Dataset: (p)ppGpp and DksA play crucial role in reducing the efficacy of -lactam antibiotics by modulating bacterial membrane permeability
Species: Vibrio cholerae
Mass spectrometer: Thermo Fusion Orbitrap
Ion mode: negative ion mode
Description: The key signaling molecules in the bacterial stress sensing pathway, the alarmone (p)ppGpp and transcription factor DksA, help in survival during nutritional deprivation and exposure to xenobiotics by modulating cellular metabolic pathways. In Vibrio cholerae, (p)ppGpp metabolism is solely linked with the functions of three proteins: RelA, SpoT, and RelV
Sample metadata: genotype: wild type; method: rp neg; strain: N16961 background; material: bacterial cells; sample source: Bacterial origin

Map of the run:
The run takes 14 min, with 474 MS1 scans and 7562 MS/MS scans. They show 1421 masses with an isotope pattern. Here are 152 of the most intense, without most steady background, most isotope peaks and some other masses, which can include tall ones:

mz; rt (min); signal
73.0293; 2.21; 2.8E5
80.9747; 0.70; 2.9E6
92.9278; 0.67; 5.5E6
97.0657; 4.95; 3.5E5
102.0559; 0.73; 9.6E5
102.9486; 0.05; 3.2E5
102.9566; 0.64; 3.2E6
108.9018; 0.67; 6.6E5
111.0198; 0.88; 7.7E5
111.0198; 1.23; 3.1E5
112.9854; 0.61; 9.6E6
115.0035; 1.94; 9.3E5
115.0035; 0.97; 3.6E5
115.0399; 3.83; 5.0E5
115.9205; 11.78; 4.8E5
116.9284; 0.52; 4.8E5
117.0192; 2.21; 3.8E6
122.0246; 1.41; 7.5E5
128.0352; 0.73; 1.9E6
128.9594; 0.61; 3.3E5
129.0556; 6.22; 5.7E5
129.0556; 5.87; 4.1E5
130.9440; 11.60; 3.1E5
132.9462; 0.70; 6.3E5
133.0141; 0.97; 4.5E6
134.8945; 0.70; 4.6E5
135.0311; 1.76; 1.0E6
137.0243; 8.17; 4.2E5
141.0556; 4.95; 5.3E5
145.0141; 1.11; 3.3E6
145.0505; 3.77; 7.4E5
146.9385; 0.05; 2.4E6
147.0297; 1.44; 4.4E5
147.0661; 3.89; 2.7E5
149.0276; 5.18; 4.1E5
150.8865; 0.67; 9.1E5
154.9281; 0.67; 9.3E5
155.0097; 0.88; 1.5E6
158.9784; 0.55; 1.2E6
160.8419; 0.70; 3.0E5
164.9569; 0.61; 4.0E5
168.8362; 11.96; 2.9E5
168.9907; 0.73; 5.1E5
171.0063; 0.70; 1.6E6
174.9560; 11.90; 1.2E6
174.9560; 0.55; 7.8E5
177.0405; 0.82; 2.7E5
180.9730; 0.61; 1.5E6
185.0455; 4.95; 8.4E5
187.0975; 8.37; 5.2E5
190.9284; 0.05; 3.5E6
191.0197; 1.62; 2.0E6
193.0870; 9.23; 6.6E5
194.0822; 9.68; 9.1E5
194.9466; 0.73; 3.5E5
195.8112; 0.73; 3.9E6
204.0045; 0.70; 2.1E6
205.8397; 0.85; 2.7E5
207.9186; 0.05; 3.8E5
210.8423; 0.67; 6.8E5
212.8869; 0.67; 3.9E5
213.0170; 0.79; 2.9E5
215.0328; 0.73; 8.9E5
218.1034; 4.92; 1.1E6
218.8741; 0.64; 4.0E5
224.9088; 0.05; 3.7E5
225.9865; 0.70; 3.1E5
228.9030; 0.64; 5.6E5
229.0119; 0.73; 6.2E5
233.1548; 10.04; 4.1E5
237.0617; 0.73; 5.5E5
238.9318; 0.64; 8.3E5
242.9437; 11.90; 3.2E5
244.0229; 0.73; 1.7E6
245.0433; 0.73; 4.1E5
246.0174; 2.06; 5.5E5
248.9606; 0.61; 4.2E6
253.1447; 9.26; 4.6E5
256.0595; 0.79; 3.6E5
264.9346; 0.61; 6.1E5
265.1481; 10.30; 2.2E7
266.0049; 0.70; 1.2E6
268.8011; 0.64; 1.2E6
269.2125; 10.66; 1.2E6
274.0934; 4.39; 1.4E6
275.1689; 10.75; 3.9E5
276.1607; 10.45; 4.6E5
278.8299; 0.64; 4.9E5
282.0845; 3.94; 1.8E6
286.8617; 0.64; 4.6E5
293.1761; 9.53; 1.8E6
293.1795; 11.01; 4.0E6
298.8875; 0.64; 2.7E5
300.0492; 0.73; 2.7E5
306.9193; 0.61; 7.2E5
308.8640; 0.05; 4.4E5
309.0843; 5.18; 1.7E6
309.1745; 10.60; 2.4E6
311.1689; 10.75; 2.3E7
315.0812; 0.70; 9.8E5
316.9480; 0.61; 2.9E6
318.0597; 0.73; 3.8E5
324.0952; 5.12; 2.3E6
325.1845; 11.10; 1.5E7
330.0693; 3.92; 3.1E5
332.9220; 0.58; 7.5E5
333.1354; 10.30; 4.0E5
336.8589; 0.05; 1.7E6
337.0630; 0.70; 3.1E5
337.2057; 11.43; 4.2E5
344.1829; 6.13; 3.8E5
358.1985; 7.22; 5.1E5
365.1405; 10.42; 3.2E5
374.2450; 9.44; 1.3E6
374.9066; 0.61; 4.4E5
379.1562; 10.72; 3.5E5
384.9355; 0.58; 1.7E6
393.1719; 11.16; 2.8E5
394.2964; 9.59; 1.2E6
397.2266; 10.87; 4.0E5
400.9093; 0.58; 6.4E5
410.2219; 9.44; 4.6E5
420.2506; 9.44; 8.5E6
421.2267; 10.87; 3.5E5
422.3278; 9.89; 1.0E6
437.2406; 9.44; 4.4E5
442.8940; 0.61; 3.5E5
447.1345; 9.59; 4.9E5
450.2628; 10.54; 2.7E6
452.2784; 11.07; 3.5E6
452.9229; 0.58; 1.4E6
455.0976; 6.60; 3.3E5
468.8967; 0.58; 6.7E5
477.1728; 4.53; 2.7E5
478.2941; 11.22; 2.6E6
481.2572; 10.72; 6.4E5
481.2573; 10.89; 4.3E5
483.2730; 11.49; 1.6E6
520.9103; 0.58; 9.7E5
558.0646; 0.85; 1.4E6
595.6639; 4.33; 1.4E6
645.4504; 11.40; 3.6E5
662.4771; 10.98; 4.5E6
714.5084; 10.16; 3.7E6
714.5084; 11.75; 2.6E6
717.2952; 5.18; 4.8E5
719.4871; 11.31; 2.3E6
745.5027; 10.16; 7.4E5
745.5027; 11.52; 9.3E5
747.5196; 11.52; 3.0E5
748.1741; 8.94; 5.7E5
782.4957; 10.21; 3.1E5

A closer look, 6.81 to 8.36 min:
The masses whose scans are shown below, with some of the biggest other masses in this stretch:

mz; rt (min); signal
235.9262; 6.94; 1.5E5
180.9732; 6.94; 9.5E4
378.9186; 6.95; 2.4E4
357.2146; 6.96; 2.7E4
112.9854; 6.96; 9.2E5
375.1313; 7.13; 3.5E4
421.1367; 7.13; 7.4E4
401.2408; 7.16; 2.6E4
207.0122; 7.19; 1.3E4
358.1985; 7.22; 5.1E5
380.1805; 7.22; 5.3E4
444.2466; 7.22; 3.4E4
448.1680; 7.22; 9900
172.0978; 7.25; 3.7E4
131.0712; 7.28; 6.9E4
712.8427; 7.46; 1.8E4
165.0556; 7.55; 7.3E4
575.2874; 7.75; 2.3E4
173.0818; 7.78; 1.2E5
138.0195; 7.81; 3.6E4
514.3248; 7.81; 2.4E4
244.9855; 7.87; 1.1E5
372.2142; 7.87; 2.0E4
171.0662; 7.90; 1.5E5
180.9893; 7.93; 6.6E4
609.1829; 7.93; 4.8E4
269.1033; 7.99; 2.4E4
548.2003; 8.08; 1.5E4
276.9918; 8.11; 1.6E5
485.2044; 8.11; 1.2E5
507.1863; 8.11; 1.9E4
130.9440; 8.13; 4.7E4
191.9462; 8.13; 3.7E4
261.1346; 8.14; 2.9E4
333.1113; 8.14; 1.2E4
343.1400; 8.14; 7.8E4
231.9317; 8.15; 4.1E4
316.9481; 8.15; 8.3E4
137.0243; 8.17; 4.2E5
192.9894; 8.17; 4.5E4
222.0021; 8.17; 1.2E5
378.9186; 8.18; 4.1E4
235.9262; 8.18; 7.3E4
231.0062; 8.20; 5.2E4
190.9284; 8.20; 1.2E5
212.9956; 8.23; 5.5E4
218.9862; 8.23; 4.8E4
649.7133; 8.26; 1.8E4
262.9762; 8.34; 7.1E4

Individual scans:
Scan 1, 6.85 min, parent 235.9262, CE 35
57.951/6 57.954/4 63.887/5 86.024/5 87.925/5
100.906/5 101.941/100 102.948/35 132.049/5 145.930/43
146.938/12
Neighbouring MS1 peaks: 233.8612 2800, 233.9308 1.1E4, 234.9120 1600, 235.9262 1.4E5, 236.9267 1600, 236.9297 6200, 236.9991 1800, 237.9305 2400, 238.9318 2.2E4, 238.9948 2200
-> Reads as inorganic or metal-containing ion.

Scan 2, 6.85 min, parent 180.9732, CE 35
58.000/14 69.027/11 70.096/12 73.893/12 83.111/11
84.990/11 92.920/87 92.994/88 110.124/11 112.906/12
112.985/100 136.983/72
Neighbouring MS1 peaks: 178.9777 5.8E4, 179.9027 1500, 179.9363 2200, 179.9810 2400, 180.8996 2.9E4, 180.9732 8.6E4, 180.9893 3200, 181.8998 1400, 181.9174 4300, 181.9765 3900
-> [M-H+HCOONa]- of C2HF3O2, probably Trifluoroacetic acid, O=C(O)C(F)(F)F. Class: Carboxylic acids and derivatives. This ion alone may not settle the call.
Peak assignments:
- m/z 84.990 CF3O- (C2HNaO3 lost)
- m/z 112.985 C2F3O2- (CHNaO2 lost)
- m/z 136.983 C2HF3NaO2- (CO2 lost)

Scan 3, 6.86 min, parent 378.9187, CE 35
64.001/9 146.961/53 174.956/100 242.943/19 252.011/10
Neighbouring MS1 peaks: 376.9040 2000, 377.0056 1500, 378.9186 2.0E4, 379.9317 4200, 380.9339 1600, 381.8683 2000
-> Reads as inorganic or metal-containing ion.

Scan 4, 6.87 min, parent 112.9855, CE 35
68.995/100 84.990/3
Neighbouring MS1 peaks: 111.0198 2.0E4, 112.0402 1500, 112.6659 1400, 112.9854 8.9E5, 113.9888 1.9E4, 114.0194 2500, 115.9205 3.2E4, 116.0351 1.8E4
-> Tentatively Trifluoroacetic acid, O=C(O)C(F)(F)F (C2HF3O2, [M-H]-). Class: Carboxylic acids and derivatives.
Peak assignments:
- m/z 68.995 CF3- (CO2 lost)
Candidates for C2HF3O2 [M-H]-, with the chance of each:
- Trifluoroacetic acid, O=C(O)C(F)(F)F 0.51
- other 0.49

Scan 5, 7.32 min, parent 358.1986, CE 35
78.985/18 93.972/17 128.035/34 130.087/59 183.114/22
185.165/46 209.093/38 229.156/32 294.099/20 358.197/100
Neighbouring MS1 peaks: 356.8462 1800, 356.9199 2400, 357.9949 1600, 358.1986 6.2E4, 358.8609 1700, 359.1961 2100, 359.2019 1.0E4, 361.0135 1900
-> Ion formula probably C16H28N3O6-.
Peak assignments:
- m/z 128.035 C5H6NO3-
- m/z 130.087 C6H12NO2-
- m/z 183.114 C9H15N2O2-
- m/z 185.165 C10H21N2O-
- m/z 209.093 C10H13N2O3-
- m/z 229.156 C11H21N2O3-
- m/z 358.197 C16H28N3O6- (precursor)
Candidates for C16H29N3O6 [M-H]-, with the chance of each:
- Glu-Val-Leu, CC(C)CC(NC(=O)C(NC(=O)C(N)CCC(=O)O)C(C)C)C(=O)O 0.11
- Glu-Val-Ile, CCC(C)C(NC(=O)C(NC(=O)C(N)CCC(=O)O)C(C)C)C(=O)O 0.10
- CCC(C)C(NC(=O)C(NC(=O)CCC(N)C(=O)O)C(C)C)C(=O)O (in silico) 0.04
- other 0.75

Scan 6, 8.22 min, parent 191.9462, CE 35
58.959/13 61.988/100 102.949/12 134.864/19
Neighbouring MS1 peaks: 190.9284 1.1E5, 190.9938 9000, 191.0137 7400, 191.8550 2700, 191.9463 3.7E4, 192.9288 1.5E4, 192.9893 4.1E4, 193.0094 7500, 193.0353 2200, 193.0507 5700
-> Reads as inorganic or metal-containing ion. A better scan would help confirm this.

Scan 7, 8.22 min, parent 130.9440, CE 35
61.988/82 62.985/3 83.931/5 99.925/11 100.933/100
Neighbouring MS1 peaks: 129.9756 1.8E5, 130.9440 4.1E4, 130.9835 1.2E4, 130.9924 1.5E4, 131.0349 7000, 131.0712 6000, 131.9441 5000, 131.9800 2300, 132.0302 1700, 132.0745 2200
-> Reads as inorganic or metal-containing ion. The spectrum may be mixed.

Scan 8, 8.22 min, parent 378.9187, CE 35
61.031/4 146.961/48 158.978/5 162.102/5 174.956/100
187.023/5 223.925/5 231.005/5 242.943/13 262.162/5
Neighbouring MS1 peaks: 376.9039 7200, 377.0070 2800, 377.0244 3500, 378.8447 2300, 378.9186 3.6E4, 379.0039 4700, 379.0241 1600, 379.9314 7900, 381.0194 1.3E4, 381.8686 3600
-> Reads as inorganic or metal-containing ion.

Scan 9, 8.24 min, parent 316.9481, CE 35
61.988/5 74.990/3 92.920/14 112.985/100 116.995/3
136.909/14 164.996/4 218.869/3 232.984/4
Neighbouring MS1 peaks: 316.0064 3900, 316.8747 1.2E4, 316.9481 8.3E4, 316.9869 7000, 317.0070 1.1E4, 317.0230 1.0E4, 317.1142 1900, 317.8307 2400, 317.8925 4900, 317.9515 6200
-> Reads as inorganic or metal-containing ion.

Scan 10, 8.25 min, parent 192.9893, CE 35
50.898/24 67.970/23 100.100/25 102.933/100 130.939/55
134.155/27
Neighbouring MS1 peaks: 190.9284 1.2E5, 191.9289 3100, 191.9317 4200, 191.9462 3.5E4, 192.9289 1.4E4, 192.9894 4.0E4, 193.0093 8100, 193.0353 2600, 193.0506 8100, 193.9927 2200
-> Reads as inorganic or metal-containing ion.

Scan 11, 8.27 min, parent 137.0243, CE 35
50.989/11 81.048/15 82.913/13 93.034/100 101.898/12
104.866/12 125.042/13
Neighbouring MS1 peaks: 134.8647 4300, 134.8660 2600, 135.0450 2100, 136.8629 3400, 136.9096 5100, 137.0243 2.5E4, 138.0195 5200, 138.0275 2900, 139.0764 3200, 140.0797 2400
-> Ion C7H5O3-, likely [M-H]- of C7H6O3; structure open.
Peak assignments:
- m/z 93.034 C6H5O- (CO2 lost)
Candidates for C7H6O3 [M-H]-, with the chance of each:
- Salicylic acid, O=C(O)c1ccccc1O 0.30
- other 0.70

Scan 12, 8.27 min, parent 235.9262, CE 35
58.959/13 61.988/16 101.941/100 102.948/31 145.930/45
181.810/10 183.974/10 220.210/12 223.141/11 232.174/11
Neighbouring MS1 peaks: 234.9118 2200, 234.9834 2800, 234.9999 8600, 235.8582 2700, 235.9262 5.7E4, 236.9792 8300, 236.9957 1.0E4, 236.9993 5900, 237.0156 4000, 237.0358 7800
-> Reads as inorganic or metal-containing ion.

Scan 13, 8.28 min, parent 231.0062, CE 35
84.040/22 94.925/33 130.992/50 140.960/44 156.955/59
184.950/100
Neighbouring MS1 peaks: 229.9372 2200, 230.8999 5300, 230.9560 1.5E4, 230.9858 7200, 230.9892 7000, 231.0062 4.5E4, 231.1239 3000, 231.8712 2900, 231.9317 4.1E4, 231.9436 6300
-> Reads as inorganic or metal-containing ion.

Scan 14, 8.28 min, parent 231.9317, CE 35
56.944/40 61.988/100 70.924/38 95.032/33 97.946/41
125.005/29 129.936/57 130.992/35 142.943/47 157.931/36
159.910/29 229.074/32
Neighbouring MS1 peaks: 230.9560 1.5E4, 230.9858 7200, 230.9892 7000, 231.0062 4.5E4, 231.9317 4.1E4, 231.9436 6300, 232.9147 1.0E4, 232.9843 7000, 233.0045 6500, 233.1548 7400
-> Reads as inorganic or metal-containing ion.

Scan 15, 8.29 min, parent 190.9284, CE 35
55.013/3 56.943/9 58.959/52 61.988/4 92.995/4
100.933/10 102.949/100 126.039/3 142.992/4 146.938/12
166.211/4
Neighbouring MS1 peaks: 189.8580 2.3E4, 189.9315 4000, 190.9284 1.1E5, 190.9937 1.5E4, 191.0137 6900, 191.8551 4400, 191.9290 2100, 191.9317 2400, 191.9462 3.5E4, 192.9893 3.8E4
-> Reads as inorganic or metal-containing ion.

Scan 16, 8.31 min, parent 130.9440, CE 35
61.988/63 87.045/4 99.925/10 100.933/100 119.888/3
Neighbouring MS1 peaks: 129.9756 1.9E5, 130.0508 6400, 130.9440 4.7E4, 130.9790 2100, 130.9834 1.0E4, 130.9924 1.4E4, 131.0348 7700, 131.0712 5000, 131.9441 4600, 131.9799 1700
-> Reads as inorganic or metal-containing ion.

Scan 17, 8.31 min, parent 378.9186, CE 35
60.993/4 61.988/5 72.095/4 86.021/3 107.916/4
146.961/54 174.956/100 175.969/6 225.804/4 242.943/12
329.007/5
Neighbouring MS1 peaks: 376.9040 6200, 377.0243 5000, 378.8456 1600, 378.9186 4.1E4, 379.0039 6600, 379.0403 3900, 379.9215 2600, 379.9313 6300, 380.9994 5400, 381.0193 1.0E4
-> Reads as inorganic or metal-containing ion.

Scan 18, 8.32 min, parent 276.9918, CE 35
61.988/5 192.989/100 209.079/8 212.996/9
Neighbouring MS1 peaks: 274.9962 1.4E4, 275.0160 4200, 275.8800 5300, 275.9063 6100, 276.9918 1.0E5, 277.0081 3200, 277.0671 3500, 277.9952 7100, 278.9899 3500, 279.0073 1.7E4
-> Ion C6H4F6NaO4-, likely [M-H+HCOONa]- of C5H4F6O2; structure open. This ion alone may not settle the call.
Peak assignments:
- m/z 192.989 C5H2F4NaO2- (CH2F2O2 lost)
- m/z 212.996 C5H3F5NaO2- (CHFO2 lost)

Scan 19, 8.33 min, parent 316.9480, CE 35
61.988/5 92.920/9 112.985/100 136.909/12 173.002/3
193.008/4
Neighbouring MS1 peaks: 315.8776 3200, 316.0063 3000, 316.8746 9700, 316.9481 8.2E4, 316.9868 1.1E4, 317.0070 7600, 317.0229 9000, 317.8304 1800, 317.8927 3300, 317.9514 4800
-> Reads as inorganic or metal-containing ion.

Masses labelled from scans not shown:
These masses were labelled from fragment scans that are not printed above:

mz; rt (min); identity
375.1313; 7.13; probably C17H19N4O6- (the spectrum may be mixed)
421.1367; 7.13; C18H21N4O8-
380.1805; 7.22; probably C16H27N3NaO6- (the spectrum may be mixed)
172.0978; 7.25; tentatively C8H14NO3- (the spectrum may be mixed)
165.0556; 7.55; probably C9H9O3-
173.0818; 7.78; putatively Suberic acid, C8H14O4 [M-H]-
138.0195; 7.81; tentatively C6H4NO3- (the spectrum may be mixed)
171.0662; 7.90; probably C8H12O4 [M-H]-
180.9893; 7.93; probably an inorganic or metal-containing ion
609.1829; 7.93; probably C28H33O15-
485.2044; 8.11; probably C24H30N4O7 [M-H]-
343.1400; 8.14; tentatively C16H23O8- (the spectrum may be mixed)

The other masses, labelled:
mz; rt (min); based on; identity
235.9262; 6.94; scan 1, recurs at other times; probably an inorganic or metal-containing ion (perhaps background, or a peak's tail)
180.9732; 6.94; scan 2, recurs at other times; likely Trifluoroacetic acid, C2HF3O2 [M-H+HCOONa]-, usually a lab contaminant (perhaps background, or a peak's tail)
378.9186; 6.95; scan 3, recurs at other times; probably an inorganic or metal-containing ion (perhaps background, or a peak's tail)
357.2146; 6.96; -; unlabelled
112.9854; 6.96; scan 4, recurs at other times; tentatively Trifluoroacetic acid, C2HF3O2 [M-H]-, usually a lab contaminant (perhaps background, or a peak's tail)
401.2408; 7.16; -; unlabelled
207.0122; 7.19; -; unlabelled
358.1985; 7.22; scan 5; tentatively C16H28N3O6-
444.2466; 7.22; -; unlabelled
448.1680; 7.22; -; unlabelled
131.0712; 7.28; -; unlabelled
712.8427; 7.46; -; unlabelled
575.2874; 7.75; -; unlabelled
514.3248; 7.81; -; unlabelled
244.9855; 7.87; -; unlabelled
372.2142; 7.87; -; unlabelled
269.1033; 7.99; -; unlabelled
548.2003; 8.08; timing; probably [M+NO3]- of the molecule that gives 485.2044 (C24H30N4O7)
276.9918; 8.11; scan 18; probably C5H4F6O2 [M-H+HCOONa]-
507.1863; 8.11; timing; probably [M+Na-2H]- of the molecule that gives 485.2044 (C24H30N4O7)
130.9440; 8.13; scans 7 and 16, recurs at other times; probably an inorganic or metal-containing ion (perhaps background, or a peak's tail)
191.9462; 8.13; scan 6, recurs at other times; probably an inorganic or metal-containing ion (perhaps background, or a peak's tail)
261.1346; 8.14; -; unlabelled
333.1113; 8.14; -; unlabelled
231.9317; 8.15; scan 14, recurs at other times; probably an inorganic or metal-containing ion (perhaps background, or a peak's tail)
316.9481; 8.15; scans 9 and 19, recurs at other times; probably an inorganic or metal-containing ion (perhaps background, or a peak's tail)
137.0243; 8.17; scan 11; probably C7H6O3 [M-H]-
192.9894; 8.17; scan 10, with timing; probably an in-source fragment of the molecule that gives 276.9918 (C5H4F6O2)
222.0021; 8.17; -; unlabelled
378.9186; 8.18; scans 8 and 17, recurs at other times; probably an inorganic or metal-containing ion (perhaps background, or a peak's tail)
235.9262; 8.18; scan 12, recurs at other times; probably an inorganic or metal-containing ion (perhaps background, or a peak's tail)
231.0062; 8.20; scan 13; probably an inorganic or metal-containing ion
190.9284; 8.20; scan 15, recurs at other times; probably an inorganic or metal-containing ion (perhaps background, or a peak's tail)
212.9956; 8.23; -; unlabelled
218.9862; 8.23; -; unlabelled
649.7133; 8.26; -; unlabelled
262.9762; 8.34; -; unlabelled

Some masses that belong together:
- At 8.11 min, 2 masses probably come from one molecule, C5H4F6O2: 276.9918 [M-H+HCOONa]- and 192.9894 fragment.
- At 8.11 min, 3 masses probably come from one molecule, C24H30N4O7: 485.2044 [M-H]-, 548.2003 [M+NO3]- and 507.1863 [M+Na-2H]-.